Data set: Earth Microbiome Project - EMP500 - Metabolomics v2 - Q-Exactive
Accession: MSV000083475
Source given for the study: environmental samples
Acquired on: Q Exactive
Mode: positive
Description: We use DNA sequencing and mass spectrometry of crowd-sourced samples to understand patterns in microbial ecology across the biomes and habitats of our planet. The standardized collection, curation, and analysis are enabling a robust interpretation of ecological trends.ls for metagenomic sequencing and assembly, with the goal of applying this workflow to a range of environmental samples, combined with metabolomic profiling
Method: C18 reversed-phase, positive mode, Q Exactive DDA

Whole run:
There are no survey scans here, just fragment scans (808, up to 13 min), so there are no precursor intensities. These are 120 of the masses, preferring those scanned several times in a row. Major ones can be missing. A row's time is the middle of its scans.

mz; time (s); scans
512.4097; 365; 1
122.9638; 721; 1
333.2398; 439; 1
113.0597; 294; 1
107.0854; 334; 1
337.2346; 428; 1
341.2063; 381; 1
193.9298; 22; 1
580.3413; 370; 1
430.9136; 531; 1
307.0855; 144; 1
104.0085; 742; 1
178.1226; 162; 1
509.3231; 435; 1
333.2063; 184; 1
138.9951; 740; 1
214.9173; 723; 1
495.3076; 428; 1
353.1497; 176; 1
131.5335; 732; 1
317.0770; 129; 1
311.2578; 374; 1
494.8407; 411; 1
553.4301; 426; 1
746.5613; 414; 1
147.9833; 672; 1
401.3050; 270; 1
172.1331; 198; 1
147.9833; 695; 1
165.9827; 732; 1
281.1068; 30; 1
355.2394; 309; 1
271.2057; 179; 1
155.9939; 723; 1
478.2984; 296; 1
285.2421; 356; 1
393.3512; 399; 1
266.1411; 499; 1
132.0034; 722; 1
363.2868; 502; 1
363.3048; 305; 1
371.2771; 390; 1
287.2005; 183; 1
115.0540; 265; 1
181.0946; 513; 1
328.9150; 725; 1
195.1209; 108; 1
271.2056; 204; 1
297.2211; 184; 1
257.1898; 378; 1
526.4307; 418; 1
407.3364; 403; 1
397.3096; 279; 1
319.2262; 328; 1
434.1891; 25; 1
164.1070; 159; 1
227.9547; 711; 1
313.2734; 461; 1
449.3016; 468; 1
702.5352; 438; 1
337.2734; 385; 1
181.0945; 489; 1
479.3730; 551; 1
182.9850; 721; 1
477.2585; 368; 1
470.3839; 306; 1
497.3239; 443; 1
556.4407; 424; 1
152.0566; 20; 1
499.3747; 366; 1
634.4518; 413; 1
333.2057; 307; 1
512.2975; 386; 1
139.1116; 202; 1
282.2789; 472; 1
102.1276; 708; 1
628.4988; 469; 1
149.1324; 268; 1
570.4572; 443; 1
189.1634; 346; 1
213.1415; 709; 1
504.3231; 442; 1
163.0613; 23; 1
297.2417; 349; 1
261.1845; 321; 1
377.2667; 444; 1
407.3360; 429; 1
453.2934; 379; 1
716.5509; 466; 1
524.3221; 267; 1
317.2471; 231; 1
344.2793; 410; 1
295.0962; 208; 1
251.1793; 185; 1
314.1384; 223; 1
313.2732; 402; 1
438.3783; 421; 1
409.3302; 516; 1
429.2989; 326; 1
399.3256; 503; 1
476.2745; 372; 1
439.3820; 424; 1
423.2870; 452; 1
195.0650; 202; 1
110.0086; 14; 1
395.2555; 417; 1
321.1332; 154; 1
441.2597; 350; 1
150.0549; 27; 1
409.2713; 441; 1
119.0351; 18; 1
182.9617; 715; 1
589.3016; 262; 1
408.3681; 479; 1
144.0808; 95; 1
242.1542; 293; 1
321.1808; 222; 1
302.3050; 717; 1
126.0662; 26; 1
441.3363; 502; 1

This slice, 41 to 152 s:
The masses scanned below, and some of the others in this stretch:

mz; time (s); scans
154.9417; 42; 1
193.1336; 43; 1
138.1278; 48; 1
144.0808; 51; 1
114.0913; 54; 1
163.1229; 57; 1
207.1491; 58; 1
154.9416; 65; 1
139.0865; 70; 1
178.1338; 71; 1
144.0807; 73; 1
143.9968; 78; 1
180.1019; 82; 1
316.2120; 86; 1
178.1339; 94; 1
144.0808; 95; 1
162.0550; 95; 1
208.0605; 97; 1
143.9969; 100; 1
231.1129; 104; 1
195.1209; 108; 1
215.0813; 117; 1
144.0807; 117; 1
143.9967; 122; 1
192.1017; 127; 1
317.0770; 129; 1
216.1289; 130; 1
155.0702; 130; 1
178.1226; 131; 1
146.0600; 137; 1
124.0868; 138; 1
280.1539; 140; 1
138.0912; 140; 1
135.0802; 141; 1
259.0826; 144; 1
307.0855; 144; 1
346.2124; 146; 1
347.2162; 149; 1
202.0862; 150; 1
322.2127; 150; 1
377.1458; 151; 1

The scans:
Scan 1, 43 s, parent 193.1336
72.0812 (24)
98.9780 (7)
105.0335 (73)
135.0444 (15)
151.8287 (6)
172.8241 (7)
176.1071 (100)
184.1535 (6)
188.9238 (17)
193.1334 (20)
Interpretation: Tentatively Aminobutyl benzamide, NCCCCNC(=O)c1ccccc1 (C11H16N2O, [M+H]+). Confidence 0.66.
Peak assignments: 72.0812 C4H10N+; 105.0335 C7H5O+; 176.1071 C11H14NO+; 193.1334 C11H17N2O+ (precursor)
Candidates for C11H16N2O [M+H]+, with the chance of each: Aminobutyl benzamide, NCCCCNC(=O)c1ccccc1 (0.66); not listed (0.34)

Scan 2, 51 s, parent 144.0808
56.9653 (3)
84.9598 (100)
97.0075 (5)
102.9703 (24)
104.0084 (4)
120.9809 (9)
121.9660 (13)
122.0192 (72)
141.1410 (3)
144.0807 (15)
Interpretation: Ion formula probably C10H10N+. A better scan would help confirm this. Much of the strong signal is not assigned to this ion.

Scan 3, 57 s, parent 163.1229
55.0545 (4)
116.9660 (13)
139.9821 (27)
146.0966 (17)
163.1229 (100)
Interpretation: Likely formula C10H14N2 ([M+H]+, ion C10H15N2+).

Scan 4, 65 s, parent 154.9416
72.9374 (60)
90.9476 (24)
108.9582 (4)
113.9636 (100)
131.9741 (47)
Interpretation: Reads as inorganic or metal-containing ion. Confidence 0.80.

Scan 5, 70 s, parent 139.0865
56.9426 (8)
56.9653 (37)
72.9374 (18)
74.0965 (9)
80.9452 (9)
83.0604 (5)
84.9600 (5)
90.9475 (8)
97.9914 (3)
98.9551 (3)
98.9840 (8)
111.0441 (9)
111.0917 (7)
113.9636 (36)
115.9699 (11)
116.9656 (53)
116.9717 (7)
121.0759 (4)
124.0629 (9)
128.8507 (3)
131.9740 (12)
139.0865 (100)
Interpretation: Ion formula probably C7H11N2O+. Much of the strong signal is not assigned to this ion.

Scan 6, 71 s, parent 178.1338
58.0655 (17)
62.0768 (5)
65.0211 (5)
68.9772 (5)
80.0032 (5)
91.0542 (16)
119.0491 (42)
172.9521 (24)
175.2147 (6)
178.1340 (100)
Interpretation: Ion formula probably C10H16N3+.

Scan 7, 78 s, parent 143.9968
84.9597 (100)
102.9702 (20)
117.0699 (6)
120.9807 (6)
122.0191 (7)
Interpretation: Reads as inorganic or metal-containing ion. Confidence 0.80.

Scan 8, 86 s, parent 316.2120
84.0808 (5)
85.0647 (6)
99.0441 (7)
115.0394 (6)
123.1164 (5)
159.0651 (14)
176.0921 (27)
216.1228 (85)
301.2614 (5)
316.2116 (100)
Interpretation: Tentatively COC(=O)CCC(=O)OCCN1C(C)(C)CC(O)CC1(C)C (C16H29NO5, [M+H]+). Confidence 0.65.
Peak assignments: 84.0808 C5H10N+; 85.0647 C5H9O+; 99.0441 C5H7O2+; 115.0394 C5H7O3+; 123.1164 C9H15+; 159.0651 C7H11O4+; 176.0921 C7H14NO4+; 216.1228 C10H18NO4+; 316.2116 C16H30NO5+ (precursor)
Candidates for C16H29NO5 [M+H]+, with the chance of each: COC(=O)CCC(=O)OCCN1C(C)(C)CC(O)CC1(C)C (0.65); C=C(CC(=O)OC)OOCCN1C(C)(C)CC(O)CC1(C)C (0.06); COC(=O)CCC(=O)OCCN1C(C)(C)CCC(O)C1(C)C (0.03); not listed (0.26)

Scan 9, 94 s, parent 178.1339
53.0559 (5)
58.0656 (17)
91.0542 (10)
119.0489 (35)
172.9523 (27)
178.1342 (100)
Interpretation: Ion formula probably C10H16N3+. A better scan would help confirm this.

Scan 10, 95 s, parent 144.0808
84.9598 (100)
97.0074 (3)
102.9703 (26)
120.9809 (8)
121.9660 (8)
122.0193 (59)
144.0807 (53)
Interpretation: Composition C10H10N+; not identified further. A better scan would help confirm this. Much of the strong signal is not assigned to this ion.

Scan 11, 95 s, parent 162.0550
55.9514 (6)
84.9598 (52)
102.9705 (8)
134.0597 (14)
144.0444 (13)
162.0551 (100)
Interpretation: Likely formula C9H7NO2 ([M+H]+, ion C9H8NO2+).

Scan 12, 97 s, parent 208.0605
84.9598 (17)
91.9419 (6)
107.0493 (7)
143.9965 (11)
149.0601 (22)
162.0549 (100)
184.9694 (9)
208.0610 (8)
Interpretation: Likely calcium adduct ion: CaC4H14N3O4+. Confidence 0.60.

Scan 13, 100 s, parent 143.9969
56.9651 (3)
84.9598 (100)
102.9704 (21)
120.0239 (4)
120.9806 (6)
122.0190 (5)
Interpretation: Reads as inorganic or metal-containing ion. Confidence 0.80.

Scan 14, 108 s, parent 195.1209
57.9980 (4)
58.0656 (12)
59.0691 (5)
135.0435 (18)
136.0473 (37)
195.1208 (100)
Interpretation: Ion formula probably C11H16NO2+. What was isolated is the M+1 isotope of that ion.

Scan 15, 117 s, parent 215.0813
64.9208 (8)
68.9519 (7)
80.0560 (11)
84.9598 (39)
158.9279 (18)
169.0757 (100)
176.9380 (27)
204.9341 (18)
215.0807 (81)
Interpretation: Ion formula probably C12H11N2O2+.

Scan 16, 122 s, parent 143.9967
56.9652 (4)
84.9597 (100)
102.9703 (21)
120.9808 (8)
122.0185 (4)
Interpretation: Reads as inorganic or metal-containing ion. Confidence 0.80.

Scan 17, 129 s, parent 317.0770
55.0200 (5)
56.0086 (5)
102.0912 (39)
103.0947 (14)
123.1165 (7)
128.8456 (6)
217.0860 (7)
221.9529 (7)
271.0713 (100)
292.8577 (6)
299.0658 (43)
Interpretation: Mass differences fit H2O to 299.0658, CH2O2 to 271.0713. Ranked ion formulas (unconfirmed): C15H13N2O6+ 0.90. If right, neutral C15H12N2O6, [M+H]+. Assuming C15H13N2O6+: assigned ions: 299.0658 C15H11N2O5+, 271.0713 C14H11N2O4+, 217.0860 C13H13O3+.

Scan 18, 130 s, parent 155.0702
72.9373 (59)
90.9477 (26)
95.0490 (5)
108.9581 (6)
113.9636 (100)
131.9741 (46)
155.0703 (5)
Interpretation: Composition C8H11O3+; not identified further. Much of the strong signal is not assigned to this ion.

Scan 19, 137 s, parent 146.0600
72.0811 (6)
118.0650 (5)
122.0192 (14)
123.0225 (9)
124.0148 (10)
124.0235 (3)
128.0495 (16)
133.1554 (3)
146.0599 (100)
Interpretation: Composition C9H8NO+; not identified further.

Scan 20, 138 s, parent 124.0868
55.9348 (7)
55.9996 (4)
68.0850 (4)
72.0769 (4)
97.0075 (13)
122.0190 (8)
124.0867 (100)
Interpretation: Ion formula probably C6H10N3+.

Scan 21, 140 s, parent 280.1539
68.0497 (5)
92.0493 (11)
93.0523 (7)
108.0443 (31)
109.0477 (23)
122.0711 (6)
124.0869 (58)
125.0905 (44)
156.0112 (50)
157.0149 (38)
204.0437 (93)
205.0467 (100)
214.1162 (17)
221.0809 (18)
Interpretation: Composition C15H22NO4+; not identified further. Much of the strong signal is not assigned to this ion.

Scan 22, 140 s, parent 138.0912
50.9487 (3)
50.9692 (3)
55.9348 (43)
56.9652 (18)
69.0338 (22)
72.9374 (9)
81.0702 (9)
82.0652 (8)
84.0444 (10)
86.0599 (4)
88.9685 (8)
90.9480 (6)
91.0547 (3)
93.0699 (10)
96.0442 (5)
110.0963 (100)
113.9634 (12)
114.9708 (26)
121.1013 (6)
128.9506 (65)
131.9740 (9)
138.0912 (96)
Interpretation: Composition C8H12NO+; not identified further.

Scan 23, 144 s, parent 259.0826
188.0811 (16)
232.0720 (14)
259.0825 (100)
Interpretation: Likely formula C12H10N4O3 ([M+H]+, ion C12H11N4O3+). Confidence 0.79.
Peak assignments: 188.0811 C10H10N3O+; 232.0720 C11H10N3O3+; 259.0825 C12H11N4O3+ (precursor)

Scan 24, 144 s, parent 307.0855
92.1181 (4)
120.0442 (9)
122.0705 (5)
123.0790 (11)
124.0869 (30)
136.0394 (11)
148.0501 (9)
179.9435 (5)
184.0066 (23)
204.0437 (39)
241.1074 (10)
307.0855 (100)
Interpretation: [M+H]+ of C13H14N4O3S, probably Cc1cc(C)nc(NS(=O)(=O)c2ccc(NC=O)cc2)n1. Confidence 0.72. Class: Benzene and substituted derivatives.
Peak assignments: 120.0442 C7H6NO+ (piece *c1ccc(NC=O)cc1); 122.0705 C6H8N3+ (piece *Nc1nc(C)cc(C)n1); 123.0790 C6H9N3+•; 124.0869 C6H10N3+ (piece *Nc1nc(C)cc(C)n1); 136.0394 C7H6NO2+; 148.0501 C7H6N3O+; 184.0066 C7H6NO3S+ (piece *S(=O)(=O)c1ccc(NC=O)cc1); 204.0437 C6H10N3O3S+; 241.1074 C13H13N4O+; 307.0855 C13H15N4O3S+ (precursor)
Candidates for C13H14N4O3S [M+H]+, with the chance of each: Cc1cc(C)nc(NS(=O)(=O)c2ccc(NC=O)cc2)n1 (0.72); not listed (0.28)

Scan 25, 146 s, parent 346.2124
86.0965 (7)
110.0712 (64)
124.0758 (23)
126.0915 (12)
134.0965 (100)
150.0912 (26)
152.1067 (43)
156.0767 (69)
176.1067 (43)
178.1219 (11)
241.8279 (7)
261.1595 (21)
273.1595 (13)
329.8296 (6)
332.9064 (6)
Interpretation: Composition C19H28N3O3+; not identified further. A better scan would help confirm this. Confidence 0.96.
Peak assignments: 86.0965 C5H12N+; 110.0712 C5H8N3+; 124.0758 C7H10NO+; 126.0915 C7H12NO+; 134.0965 C9H12N+; 150.0912 C9H12NO+; 152.1067 C9H14NO+; 156.0767 C6H10N3O2+; 176.1067 C11H14NO+; 178.1219 C11H16NO+; 261.1595 C15H21N2O2+; 273.1595 C16H21N2O2+

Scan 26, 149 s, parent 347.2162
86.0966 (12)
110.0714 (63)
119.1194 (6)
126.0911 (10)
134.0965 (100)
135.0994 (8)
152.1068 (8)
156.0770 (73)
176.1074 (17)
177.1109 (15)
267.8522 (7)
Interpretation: Small ions: 156.0770 C6H10N3O2+, 152.1068 C9H14NO+, 134.0965 C9H12N+, 126.0911 C7H12NO+, 110.0714 C5H8N3+, 86.0966 C5H12N+. Often a marker: 110.0714 (histidine immonium); isomers are possible.

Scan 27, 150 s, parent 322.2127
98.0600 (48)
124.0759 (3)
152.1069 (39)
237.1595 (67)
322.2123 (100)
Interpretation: Likely formula C17H27N3O3 ([M+H]+, ion C17H28N3O3+). Confidence 0.73.
Peak assignments: 98.0600 C5H8NO+; 124.0759 C7H10NO+; 152.1069 C9H14NO+; 237.1595 C13H21N2O2+; 322.2123 C17H28N3O3+ (precursor)

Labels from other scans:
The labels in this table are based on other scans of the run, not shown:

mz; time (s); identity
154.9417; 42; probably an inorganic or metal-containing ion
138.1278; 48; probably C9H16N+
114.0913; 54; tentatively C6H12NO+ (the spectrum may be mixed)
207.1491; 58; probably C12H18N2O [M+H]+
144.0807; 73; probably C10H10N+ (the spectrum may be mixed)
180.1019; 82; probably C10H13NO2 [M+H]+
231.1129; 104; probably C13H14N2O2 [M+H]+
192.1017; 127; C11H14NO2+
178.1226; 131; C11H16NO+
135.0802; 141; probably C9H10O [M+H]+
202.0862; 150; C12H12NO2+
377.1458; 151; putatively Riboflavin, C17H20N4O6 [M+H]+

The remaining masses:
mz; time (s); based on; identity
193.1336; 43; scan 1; tentatively Aminobutyl benzamide, C11H16N2O [M+H]+
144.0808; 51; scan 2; tentatively C10H10N+ (the spectrum may be mixed)
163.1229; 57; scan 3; probably C10H14N2 [M+H]+
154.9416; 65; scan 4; probably an inorganic or metal-containing ion
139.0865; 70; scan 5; tentatively C7H11N2O+ (the spectrum may be mixed)
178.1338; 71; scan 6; tentatively C10H16N3+
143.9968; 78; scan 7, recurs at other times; probably an inorganic or metal-containing ion (perhaps background, or a peak's tail)
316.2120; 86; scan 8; tentatively COC(=O)CCC(=O)OCCN1C(C)(C)CC(O)CC1(C)C, C16H29NO5 [M+H]+, usually a lab contaminant
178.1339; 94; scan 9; tentatively C10H16N3+
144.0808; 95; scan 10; probably C10H10N+ (the spectrum may be mixed)
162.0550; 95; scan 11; probably C9H7NO2 [M+H]+
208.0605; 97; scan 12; probably a calcium adduct ion
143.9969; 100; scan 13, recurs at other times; probably an inorganic or metal-containing ion (perhaps background, or a peak's tail)
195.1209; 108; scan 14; perhaps an isotope peak of C11H16NO2+
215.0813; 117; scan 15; tentatively C12H11N2O2+
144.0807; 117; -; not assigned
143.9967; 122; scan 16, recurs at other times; probably an inorganic or metal-containing ion (perhaps background, or a peak's tail)
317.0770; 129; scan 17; not assigned
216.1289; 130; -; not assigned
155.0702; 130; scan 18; probably C8H11O3+ (the spectrum may be mixed)
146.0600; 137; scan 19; probably C9H8NO+
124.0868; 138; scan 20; tentatively C6H10N3+
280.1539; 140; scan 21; probably C15H22NO4+ (the spectrum may be mixed)
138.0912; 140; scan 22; probably C8H12NO+
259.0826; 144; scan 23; probably C12H10N4O3 [M+H]+
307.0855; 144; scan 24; likely Cc1cc(C)nc(NS(=O)(=O)c2ccc(NC=O)cc2)n1, C13H14N4O3S [M+H]+
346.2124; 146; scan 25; probably C19H28N3O3+
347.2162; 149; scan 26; not assigned
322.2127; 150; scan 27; probably C17H27N3O3 [M+H]+